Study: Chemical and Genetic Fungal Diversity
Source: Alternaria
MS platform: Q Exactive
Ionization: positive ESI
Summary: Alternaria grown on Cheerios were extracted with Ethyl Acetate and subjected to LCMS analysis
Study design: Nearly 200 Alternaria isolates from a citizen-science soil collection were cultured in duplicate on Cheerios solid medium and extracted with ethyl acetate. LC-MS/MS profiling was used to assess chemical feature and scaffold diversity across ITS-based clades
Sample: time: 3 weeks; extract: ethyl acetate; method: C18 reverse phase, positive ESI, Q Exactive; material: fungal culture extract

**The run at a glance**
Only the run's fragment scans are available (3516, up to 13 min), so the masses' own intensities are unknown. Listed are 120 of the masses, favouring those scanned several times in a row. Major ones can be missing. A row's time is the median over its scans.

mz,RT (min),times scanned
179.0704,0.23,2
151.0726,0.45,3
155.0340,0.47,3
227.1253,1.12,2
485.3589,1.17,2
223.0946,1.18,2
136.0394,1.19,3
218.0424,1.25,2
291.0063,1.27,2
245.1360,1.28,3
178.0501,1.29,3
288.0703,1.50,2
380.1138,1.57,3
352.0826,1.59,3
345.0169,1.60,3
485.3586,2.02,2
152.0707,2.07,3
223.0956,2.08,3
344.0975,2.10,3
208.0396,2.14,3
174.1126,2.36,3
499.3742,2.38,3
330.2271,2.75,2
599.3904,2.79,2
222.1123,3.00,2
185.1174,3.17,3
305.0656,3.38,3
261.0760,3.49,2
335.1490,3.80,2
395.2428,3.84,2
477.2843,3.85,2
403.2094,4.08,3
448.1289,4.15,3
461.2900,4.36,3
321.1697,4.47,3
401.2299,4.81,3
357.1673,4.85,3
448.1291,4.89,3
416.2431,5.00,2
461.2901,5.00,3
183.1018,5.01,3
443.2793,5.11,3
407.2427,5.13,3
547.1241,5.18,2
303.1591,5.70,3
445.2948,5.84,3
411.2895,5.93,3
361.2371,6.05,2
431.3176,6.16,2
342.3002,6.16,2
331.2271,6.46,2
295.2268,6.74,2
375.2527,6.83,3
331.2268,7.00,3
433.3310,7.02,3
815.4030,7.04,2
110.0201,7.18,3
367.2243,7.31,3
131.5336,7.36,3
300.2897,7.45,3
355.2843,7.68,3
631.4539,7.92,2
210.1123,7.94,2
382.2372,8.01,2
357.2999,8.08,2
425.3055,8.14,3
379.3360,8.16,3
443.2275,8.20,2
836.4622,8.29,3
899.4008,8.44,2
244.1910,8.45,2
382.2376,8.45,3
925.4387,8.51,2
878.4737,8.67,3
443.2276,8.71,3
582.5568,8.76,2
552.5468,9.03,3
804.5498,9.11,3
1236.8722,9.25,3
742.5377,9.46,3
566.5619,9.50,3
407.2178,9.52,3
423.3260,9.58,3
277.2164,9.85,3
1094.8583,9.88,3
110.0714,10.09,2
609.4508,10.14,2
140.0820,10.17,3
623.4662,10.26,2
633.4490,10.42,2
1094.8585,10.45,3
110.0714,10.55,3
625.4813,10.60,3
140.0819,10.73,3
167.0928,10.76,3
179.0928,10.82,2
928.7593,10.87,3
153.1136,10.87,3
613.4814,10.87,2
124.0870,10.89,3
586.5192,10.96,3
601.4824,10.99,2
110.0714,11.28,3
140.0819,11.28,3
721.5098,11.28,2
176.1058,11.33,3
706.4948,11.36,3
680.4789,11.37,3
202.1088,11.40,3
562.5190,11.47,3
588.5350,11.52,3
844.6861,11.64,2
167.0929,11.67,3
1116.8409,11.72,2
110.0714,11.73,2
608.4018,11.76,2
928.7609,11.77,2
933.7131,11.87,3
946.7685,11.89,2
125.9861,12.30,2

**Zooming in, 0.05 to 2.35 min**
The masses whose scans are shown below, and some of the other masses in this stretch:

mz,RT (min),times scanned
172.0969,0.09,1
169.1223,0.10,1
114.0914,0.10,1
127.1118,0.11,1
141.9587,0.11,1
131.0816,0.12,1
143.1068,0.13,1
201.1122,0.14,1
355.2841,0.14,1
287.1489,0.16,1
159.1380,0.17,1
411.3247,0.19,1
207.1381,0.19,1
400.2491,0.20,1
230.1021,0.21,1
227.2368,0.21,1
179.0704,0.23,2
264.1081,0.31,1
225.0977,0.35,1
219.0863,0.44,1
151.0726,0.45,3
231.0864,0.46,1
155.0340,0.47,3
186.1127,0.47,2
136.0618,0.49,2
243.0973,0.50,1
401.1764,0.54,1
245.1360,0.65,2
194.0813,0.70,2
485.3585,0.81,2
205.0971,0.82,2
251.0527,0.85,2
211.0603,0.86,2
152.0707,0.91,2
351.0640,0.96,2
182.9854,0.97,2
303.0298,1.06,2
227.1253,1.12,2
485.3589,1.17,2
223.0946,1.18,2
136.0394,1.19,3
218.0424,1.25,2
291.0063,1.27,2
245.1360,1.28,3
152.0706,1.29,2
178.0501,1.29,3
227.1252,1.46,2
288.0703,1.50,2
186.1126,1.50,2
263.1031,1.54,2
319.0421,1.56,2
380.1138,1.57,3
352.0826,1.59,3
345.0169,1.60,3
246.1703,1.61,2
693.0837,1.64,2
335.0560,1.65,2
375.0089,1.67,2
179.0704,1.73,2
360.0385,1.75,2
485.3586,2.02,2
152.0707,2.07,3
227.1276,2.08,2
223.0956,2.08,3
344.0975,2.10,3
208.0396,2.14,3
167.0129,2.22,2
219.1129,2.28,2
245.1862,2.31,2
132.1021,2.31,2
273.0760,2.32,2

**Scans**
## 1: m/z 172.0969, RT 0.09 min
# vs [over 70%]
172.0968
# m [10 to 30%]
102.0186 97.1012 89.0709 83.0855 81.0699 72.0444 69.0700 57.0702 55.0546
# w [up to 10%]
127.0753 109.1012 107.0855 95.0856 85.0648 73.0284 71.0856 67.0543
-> C8H14NO3+; most likely C8H13NO3 as [M+H]+. No structure assigned.
Peak formulas, by exact mass: 55.0546: C4H7+ (C4H7NO3 lost); 57.0702: C4H9+ (C4H5NO3 lost); 67.0543: C5H7+ (C3H7NO3 lost); 69.0700: C5H9+ (C3H5NO3 lost); 71.0856: C5H11+ (C3H3NO3 lost); 72.0444: C3H6NO+ (C5H8O2 lost); 73.0284: C3H5O2+ (C5H9NO lost); 81.0699: C6H9+ (C2H5NO3 lost); 83.0855: C6H11+ (C2H3NO3 lost); 85.0648: C5H9O+ (C3H5NO2 lost); 95.0856: C7H11+ (CH3NO3 lost); 97.1012: C7H13+ (CHNO3 lost); 102.0186: C3H4NO3+ (C5H10 lost); 127.0753: C7H11O2+ (CH3NO lost); 172.0968: C8H14NO3+ precursor

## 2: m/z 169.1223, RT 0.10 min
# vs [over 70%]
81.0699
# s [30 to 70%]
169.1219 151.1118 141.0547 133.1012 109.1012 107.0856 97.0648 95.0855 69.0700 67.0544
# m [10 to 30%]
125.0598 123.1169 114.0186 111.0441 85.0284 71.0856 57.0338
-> Precursor loses H2O to 151.1118, 2 H2O to 133.1012, CH2O2 to 123.1169, C2H4O2 to 109.1012. Small ions: 151.1118 C10H15O+, 125.0598 C7H9O2+, 123.1169 C9H15+, 111.0441 C6H7O2+, 109.1012 C8H13+, 107.0856 C8H11+, 97.0648 C6H9O+, 95.0855 C7H11+, 85.0284 C4H5O2+, 81.0699 C6H9+, 71.0856 C5H11+, 69.0700 C5H9+, 67.0544 C5H7+, 57.0338 C3H5O+. No formula scored well. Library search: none.

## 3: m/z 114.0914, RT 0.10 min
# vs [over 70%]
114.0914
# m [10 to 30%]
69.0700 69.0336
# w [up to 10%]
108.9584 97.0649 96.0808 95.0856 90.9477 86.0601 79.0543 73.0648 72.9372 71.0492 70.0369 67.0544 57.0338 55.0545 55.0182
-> C6H12NO+; most likely C6H11NO as [M+H]+. No structure assigned.
Possible structures (probability): Caprolactam, OC1=NCCCCC1 as [M+H]+: 23%; 1-imino-4-methylpentan-2-one, CC(C)CC(=O)C=N as [M+H]+: 4%; Aminocaproic acid, NCCCCCC(=O)O as [M+H-H2O]+: 3%; other: 70%
Peak formulas, by exact mass: 55.0182: C3H3O+ (C3H9N lost); 55.0545: C4H7+ (C2H5NO lost); 57.0338: C3H5O+ (C3H7N lost); 67.0544: C5H7+ (CH5NO lost); 69.0336: C4H5O+ (C2H7N lost); 69.0700: C5H9+ (CH3NO lost); 71.0492: C4H7O+ (C2H5N lost); 73.0648: C4H9O+ (C2H3N lost); 79.0543: C6H7+ (H2O + NH3 lost); 86.0601: C4H8NO+ (C2H4 lost); 96.0808: C6H10N+ (H2O lost); 97.0649: C6H9O+ (NH3 lost); 114.0914: C6H12NO+ precursor

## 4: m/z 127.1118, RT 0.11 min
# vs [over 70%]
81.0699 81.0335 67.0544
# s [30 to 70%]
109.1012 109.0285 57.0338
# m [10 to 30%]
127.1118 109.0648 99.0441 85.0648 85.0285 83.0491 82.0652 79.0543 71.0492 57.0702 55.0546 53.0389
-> C8H15O+; most likely C8H14O as [M+H]+. No structure assigned.
Peak formulas, by exact mass: 53.0389: C4H5+ (C4H10O lost); 55.0546: C4H7+ (C4H8O lost); 57.0338: C3H5O+ (C5H10 lost); 57.0702: C4H9+ (C4H6O lost); 67.0544: C5H7+ (C3H8O lost); 71.0492: C4H7O+ (C4H8 lost); 79.0543: C6H7+; 81.0699: C6H9+ (C2H6O lost); 83.0491: C5H7O+ (C3H8 lost); 85.0648: C5H9O+ (C3H6 lost); 109.1012: C8H13+ (H2O lost); 127.1118: C8H15O+ precursor

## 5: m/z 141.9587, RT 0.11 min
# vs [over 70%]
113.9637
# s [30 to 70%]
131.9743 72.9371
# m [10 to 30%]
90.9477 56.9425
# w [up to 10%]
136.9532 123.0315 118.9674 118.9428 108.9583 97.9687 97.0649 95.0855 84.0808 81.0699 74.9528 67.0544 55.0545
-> Likely inorganic or metal-containing ion.

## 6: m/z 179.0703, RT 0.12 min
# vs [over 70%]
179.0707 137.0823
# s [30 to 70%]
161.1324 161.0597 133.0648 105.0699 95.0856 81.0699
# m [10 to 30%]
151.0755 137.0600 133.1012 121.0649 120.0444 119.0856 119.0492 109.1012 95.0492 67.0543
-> Ion formula C10H11O3+; adduct and structure open.
Peak formulas, by exact mass: 67.0543: C5H7+ (C5H4O3 lost); 81.0699: C6H9+ (C4H2O3 lost); 95.0492: C6H7O+ (C4H4O2 lost); 95.0856: C7H11+ (C3O3 lost); 105.0699: C8H9+ (C2H2O3 lost); 119.0492: C8H7O+ (C2H4O2 lost); 121.0649: C8H9O+ (C2H2O2 lost); 133.0648: C9H9O+ (CH2O2 lost); 137.0600: C8H9O2+ (C2H2O lost); 151.0755: C9H11O2+ (CO lost); 161.0597: C10H9O2+ (H2O lost); 179.0707: C10H11O3+ precursor

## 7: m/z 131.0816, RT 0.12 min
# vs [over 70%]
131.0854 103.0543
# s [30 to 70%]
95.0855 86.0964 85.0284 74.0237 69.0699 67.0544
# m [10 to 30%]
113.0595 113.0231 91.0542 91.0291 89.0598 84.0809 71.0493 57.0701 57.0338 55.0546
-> Small ions: 95.0855 C7H11+, 89.0598 C4H9O2+, 85.0284 C4H5O2+, 84.0809 C5H10N+, 74.0237 C2H4NO2+, 71.0493 C4H7O+, 69.0699 C5H9+, 67.0544 C5H7+, 57.0701 C4H9+, 57.0338 C3H5O+, 55.0546 C4H7+. Often a marker: 89.0598 (polyethylene glycol unit), 84.0809 (lysine or pipecolate immonium); isomers are possible. No formula scored well. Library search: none.

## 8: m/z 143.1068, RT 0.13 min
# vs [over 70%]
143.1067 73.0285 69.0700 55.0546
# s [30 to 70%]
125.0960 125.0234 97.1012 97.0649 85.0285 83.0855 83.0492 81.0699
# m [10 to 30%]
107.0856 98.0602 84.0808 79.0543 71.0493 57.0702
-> Precursor loses H2O to 125.0960, CH2O2 to 97.1012, C2H6O to 97.0649, C2H4O2 to 83.0855. Small ions: 125.0960 C8H13O+, 98.0602 C5H8NO+, 97.1012 C7H13+, 97.0649 C6H9O+, 85.0285 C4H5O2+, 84.0808 C5H10N+, 83.0855 C6H11+, 83.0492 C5H7O+, 81.0699 C6H9+, 73.0285 C3H5O2+, 71.0493 C4H7O+, 69.0700 C5H9+, 57.0702 C4H9+, 55.0546 C4H7+. Often a marker: 84.0808 (lysine or pipecolate immonium); isomers are possible. No formula scored well. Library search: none.

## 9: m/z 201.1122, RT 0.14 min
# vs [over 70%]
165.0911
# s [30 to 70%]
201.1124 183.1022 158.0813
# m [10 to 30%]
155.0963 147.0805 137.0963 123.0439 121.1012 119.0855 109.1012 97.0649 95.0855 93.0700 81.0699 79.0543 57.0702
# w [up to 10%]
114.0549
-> C10H17O4+; most likely C10H16O4 as [M+H]+. No structure assigned.
Peak formulas, by exact mass: 57.0702: C4H9+ (C6H8O4 lost); 79.0543: C6H7+ (C4H10O4 lost); 81.0699: C6H9+ (C4H8O4 lost); 93.0700: C7H9+ (C3H8O4 lost); 95.0855: C7H11+ (C3H6O4 lost); 97.0649: C6H9O+ (C4H8O3 lost); 109.1012: C8H13+ (C2H4O4 lost); 119.0855: C9H11+; 121.1012: C9H13+ (CH4O4 lost); 123.0439: C7H7O2+; 137.0963: C9H13O+ (CH2O2 + H2O lost); 147.0805: C10H11O+ (3 H2O lost); 165.0911: C10H13O2+ (2 H2O lost); 183.1022: C10H15O3+ (H2O lost); 201.1124: C10H17O4+ precursor

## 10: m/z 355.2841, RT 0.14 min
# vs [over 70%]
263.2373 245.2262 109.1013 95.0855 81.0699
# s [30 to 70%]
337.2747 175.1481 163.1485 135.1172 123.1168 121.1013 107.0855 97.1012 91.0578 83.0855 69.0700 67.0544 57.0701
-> C21H39O4+; most likely C21H38O4 as [M+H]+. No structure assigned.
Peak formulas, by exact mass: 57.0701: C4H9+; 67.0544: C5H7+; 69.0700: C5H9+; 81.0699: C6H9+; 83.0855: C6H11+; 95.0855: C7H11+; 97.1012: C7H13+; 107.0855: C8H11+; 109.1013: C8H13+; 121.1013: C9H13+; 123.1168: C9H15+; 135.1172: C10H15+; 163.1485: C12H19+ (C9H20O4 lost); 175.1481: C13H19+; 245.2262: C18H29+; 263.2373: C18H31O+ (C3H8O3 lost); 337.2747: C21H37O3+ (H2O lost)

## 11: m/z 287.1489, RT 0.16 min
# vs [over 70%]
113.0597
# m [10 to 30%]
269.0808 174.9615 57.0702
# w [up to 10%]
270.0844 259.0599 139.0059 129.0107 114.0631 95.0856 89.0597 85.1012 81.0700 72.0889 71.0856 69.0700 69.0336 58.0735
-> Tentatively C=C(C)C(=O)OCCOCCOCCOC(=O)C(=C)C (C14H22O6, [M+H]+).
Possible structures for C14H22O6 [M+H]+ (probability): C=C(C)C(=O)OCCOCCOCCOC(=O)C(=C)C: 56%; other: 44%
Peak formulas, by exact mass: 57.0702: C4H9+; 69.0336: C4H5O+; 71.0856: C5H11+; 81.0700: C6H9+; 85.1012: C6H13+; 89.0597: C4H9O2+ (C10H14O4 lost); 113.0597: C6H9O2+ (C8H14O4 lost)

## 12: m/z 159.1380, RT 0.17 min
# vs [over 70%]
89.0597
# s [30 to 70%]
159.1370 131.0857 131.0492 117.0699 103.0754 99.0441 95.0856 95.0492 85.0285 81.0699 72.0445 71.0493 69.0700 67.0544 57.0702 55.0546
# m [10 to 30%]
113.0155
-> C9H19O2+; most likely C9H18O2 as [M+H]+. No structure assigned.
Possible structures for C9H18O2 [M+H]+ (probability): Perlargonic acid, CCCCCCCCC(=O)O: 11%; 7-methyloctanoic acid, CC(C)CCCCCC(=O)O: 9%; 4-Methyl-octanoic Acid, CCCCC(C)CCC(=O)O: 4%; other: 76%
Peak formulas, by exact mass: 55.0546: C4H7+ (C5H12O2 lost); 57.0702: C4H9+ (C5H10O2 lost); 67.0544: C5H7+; 69.0700: C5H9+ (C4H10O2 lost); 71.0493: C4H7O+ (C5H12O lost); 81.0699: C6H9+; 95.0856: C7H11+; 103.0754: C5H11O2+ (C4H8 lost); 159.1370: C9H19O2+ precursor

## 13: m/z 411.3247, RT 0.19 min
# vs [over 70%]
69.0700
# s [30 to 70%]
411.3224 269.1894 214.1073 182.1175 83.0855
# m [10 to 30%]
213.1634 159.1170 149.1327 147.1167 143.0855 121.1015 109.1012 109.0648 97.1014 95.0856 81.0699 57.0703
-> Small ions: 159.1170 C12H15+, 149.1327 C11H17+, 147.1167 C11H15+, 143.0855 C11H11+, 121.1015 C9H13+, 109.1012 C8H13+, 109.0648 C7H9O+, 97.1014 C7H13+, 95.0856 C7H11+, 83.0855 C6H11+, 81.0699 C6H9+, 69.0700 C5H9+, 57.0703 C4H9+. No formula scored well. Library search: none.

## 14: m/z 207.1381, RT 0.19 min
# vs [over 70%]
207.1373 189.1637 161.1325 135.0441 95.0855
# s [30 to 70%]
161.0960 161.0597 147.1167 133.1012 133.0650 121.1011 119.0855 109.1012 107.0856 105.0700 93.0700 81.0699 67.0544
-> Precursor loses CH2O2 to 161.1325, C2H6O to 161.0960, C2H4O2 to 147.1167. Small ions: 161.1325 C12H17+, 147.1167 C11H15+, 133.1012 C10H13+, 121.1011 C9H13+, 119.0855 C9H11+, 109.1012 C8H13+, 107.0856 C8H11+, 105.0700 C8H9+, 95.0855 C7H11+, 93.0700 C7H9+, 81.0699 C6H9+, 67.0544 C5H7+. No formula scored well. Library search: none.

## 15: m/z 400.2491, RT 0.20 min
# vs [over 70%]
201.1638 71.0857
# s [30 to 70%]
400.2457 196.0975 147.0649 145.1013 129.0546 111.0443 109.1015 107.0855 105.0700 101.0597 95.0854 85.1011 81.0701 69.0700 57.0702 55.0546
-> Candidate ion formulas, none certain: C24H34NO4+ 0.88. The first would be C24H33NO4 as [M+H]+. Under C24H34NO4+: fragment formulas: 201.1638 C15H21+, 196.0975 C10H14NO3+, 147.0649 C6H11O4+, 145.1013 C11H13+, 129.0546 C6H9O3+, 111.0443 C6H7O2+, 109.1015 C8H13+, 107.0855 C8H11+, 105.0700 C8H9+, 101.0597 C5H9O2+, 95.0854 C7H11+, 85.1011 C6H13+, 81.0701 C6H9+, 71.0857 C5H11+, 69.0700 C5H9+, 57.0702 C4H9+, 55.0546 C4H7+. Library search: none.

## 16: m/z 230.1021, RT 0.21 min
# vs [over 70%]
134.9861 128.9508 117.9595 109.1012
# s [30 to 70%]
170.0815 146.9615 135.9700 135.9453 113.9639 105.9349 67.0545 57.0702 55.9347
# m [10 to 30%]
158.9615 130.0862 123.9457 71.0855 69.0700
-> Ion formula C10H16NO5+; adduct and structure open. A better scan would help confirm this. Some main peaks are unassigned, so the spectrum may be mixed.

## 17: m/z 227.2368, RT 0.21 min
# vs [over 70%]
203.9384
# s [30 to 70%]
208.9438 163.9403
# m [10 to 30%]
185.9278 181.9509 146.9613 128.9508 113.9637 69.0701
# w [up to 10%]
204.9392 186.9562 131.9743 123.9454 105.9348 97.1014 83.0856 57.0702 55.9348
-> Ion formula C15H31O+; adduct and structure open. A better scan would help confirm this. Some main peaks are unassigned, so the spectrum may be mixed.

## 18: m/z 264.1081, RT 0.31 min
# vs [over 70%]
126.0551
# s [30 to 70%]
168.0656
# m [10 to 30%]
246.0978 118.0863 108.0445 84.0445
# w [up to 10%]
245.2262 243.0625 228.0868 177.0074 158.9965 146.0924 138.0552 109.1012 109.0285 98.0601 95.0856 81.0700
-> C10H18NO7+; most likely C10H17NO7 as [M+H]+. No structure assigned. Class: Organooxygen compounds.
Possible structures for C10H17NO7 [M+H]+ (probability): CC(=O)NC1C(O)OC(COC(C)=O)C(O)C1O: 28%; CC(=O)N(C(C)=O)C1C(O)OC(CO)C(O)C1O: 9%; other: 63%
Peak formulas, by exact mass: 81.0700: C6H9+ (C4H9NO7 lost); 84.0445: C4H6NO+ (C6H12O6 lost); 95.0856: C7H11+ (C3H7NO7 lost); 98.0601: C5H8NO+ (C5H10O6 lost); 108.0445: C6H6NO+; 109.0285: C6H5O2+; 109.1012: C8H13+ (C2H5NO7 lost); 118.0863: C5H12NO2+ (C5H6O5 lost); 126.0551: C6H8NO2+ (C4H10O5 lost); 138.0552: C7H8NO2+; 168.0656: C8H10NO3+; 228.0868: C10H14NO5+ (2 H2O lost); 246.0978: C10H16NO6+ (H2O lost)

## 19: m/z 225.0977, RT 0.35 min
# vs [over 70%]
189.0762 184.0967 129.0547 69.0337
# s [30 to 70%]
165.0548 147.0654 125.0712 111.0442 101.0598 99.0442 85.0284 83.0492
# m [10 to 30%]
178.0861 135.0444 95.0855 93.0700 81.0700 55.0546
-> C8H17O7+; most likely C8H16O7 as [M+H]+. No structure assigned.
Peak formulas, by exact mass: 55.0546: C4H7+ (C4H10O7 lost); 69.0337: C4H5O+; 81.0700: C6H9+; 83.0492: C5H7O+; 85.0284: C4H5O2+; 93.0700: C7H9+; 95.0855: C7H11+; 99.0442: C5H7O2+; 101.0598: C5H9O2+ (C3H8O5 lost); 111.0442: C6H7O2+; 129.0547: C6H9O3+; 135.0444: C8H7O2+; 147.0654: C6H11O4+ (C2H6O3 lost); 189.0762: C8H13O5+ (2 H2O lost)

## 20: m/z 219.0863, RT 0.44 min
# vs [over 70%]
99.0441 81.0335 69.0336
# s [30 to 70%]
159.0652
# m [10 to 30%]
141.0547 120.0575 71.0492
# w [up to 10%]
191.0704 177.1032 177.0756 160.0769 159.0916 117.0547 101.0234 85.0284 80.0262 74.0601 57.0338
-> C9H15O6+; most likely C9H14O6 as [M+H]+. No structure assigned.
Peak formulas, by exact mass: 57.0338: C3H5O+ (C6H10O5 lost); 69.0336: C4H5O+ (C5H10O5 lost); 71.0492: C4H7O+ (C5H8O5 lost); 81.0335: C5H5O+ (C4H10O5 lost); 85.0284: C4H5O2+ (C5H10O4 lost); 99.0441: C5H7O2+ (C4H8O4 lost); 101.0234: C4H5O3+ (C5H10O3 lost); 117.0547: C5H9O3+ (C4H6O3 lost); 120.0575: C8H8O+•; 141.0547: C7H9O3+ (C2H6O3 lost); 159.0652: C7H11O4+ (C2H4O2 lost); 177.0756: C7H13O5+ (C2H2O lost)

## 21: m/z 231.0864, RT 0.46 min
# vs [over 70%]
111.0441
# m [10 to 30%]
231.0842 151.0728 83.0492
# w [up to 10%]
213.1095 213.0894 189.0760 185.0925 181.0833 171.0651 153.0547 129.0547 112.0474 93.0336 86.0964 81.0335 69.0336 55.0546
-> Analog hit: Quinic acid | O=C(O)C1(O)CC(O)C(O)C(O)C1 | [M+H-H2O]+ | delta +56.0262 | +C3H4O. (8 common, 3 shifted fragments) That gives C10H15O6+. Treat the relationship as a lead only.
Peak formulas, by exact mass: 55.0546: C4H7+ (C6H8O6 lost); 69.0336: C4H5O+ (C6H10O5 lost); 83.0492: C5H7O+ (C5H8O5 lost); 93.0336: C6H5O+ (C4H10O5 lost); 111.0441: C6H7O2+ (C4H8O4 lost); 129.0547: C6H9O3+ (C4H6O3 lost); 153.0547: C8H9O3+ (C2H6O3 lost); 171.0651: C8H11O4+ (C2H4O2 lost); 231.0842: C10H15O6+ precursor

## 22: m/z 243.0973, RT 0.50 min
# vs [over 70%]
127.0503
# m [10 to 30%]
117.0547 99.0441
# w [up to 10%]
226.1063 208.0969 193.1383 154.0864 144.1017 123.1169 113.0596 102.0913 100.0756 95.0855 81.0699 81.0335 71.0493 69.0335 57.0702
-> Tentative: Thymidine (C10H14N2O5, [M+H]+), Cc1cn(C2CC(O)C(CO)O2)c(=O)[nH]c1=O, or a close isomer. Belongs to Pyrimidine nucleosides.
Peak formulas, by exact mass: 69.0335: C4H5O+ (C6H10N2O4 lost); 71.0493: C4H7O+ (C6H8N2O4 lost); 81.0335: C5H5O+ (C5H10N2O4 lost); 99.0441: C5H7O2+ (C5H8N2O3 lost); 117.0547: C5H9O3+ (C5H6N2O2 lost); 127.0503: C5H7N2O2+ (C5H8O3 lost)

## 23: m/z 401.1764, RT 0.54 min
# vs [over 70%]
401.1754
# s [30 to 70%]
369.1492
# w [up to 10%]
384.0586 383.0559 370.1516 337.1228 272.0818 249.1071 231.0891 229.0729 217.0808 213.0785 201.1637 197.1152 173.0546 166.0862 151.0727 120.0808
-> Precursor loses CH4O to 369.1492. Small ions: 120.0808 C8H10N+. No formula scored well. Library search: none.

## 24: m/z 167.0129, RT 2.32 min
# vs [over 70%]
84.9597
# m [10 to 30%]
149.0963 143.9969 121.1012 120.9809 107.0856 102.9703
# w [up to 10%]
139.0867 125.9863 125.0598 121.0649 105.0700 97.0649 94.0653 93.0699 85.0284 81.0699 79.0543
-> Likely inorganic or metal-containing ion. A better scan would help confirm this.

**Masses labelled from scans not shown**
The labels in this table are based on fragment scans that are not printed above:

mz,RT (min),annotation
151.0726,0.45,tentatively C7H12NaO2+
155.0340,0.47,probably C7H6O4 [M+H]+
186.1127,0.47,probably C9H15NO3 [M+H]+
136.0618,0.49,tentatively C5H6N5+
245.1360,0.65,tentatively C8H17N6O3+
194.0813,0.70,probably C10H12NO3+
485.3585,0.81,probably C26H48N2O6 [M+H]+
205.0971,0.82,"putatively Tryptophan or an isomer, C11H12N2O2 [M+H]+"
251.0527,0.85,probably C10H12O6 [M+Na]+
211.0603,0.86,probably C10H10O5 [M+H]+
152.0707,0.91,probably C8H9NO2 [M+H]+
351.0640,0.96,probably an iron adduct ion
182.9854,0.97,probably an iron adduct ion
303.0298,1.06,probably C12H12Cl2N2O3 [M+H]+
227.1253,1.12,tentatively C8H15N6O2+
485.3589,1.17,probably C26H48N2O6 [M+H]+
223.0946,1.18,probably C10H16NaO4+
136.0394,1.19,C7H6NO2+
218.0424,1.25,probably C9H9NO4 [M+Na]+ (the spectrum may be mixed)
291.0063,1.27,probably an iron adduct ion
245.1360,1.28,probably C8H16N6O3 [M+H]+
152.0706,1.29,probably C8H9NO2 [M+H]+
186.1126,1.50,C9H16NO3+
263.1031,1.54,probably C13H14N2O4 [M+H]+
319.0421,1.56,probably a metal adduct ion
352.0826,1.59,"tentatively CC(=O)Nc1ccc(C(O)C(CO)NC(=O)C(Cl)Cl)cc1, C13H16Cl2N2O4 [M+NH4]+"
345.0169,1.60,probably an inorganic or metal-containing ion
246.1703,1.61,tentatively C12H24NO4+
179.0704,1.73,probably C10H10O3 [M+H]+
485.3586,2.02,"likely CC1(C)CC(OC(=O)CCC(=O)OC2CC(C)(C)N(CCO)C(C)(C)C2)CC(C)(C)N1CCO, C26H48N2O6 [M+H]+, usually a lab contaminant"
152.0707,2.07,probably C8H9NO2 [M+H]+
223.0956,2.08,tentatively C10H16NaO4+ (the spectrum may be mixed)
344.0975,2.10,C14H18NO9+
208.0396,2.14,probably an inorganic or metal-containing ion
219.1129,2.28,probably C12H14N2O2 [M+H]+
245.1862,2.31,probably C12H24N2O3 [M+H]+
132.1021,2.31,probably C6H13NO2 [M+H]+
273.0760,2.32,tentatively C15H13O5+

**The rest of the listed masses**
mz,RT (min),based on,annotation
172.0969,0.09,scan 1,probably C8H13NO3 [M+H]+
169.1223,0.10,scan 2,unknown
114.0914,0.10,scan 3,probably C6H11NO [M+H]+
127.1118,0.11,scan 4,probably C8H14O [M+H]+
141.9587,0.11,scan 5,probably an inorganic or metal-containing ion
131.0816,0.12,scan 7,unknown
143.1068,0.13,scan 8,unknown
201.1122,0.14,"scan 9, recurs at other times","probably C10H16O4 [M+H]+ (perhaps background, or a peak's tail)"
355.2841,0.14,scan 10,probably C21H38O4 [M+H]+
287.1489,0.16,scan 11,"tentatively C=C(C)C(=O)OCCOCCOCCOC(=O)C(=C)C, C14H22O6 [M+H]+, usually a lab contaminant"
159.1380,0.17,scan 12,probably C9H18O2 [M+H]+
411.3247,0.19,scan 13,unknown
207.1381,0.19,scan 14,unknown
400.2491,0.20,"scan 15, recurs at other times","unknown (perhaps background, or a peak's tail)"
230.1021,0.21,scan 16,probably C10H16NO5+ (the spectrum may be mixed)
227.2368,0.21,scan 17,probably C15H31O+ (the spectrum may be mixed)
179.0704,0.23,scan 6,C10H11O3+
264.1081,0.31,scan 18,probably C10H17NO7 [M+H]+
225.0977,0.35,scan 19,probably C8H16O7 [M+H]+
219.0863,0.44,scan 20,probably C9H14O6 [M+H]+
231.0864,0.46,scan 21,C10H15O6+
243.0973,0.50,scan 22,"tentatively Thymidine or an isomer, C10H14N2O5 [M+H]+"
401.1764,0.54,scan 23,unknown
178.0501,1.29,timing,probably [M+H-H2O]+ of the molecule that gives 218.0424 (C9H9NO4)
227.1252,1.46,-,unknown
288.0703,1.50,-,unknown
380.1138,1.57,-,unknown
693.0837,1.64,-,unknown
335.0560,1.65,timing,probably [M+H]+ of the molecule that gives 352.0826 (tentatively CC(=O)Nc1ccc(C(O)C(CO)NC(=O)C(Cl)Cl)cc1)
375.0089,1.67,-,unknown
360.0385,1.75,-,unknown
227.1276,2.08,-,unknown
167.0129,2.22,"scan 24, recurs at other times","probably an inorganic or metal-containing ion (perhaps background, or a peak's tail)"

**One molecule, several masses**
- At 1.25 min, 2 masses probably come from one molecule, C9H9NO4: 218.0424 [M+Na]+ and 178.0501 [M+H-H2O]+.
- At 1.59 min, 2 masses probably come from one molecule, tentatively CC(=O)Nc1ccc(C(O)C(CO)NC(=O)C(Cl)Cl)cc1 (C13H16Cl2N2O4): 352.0826 [M+NH4]+ and 335.0560 [M+H]+.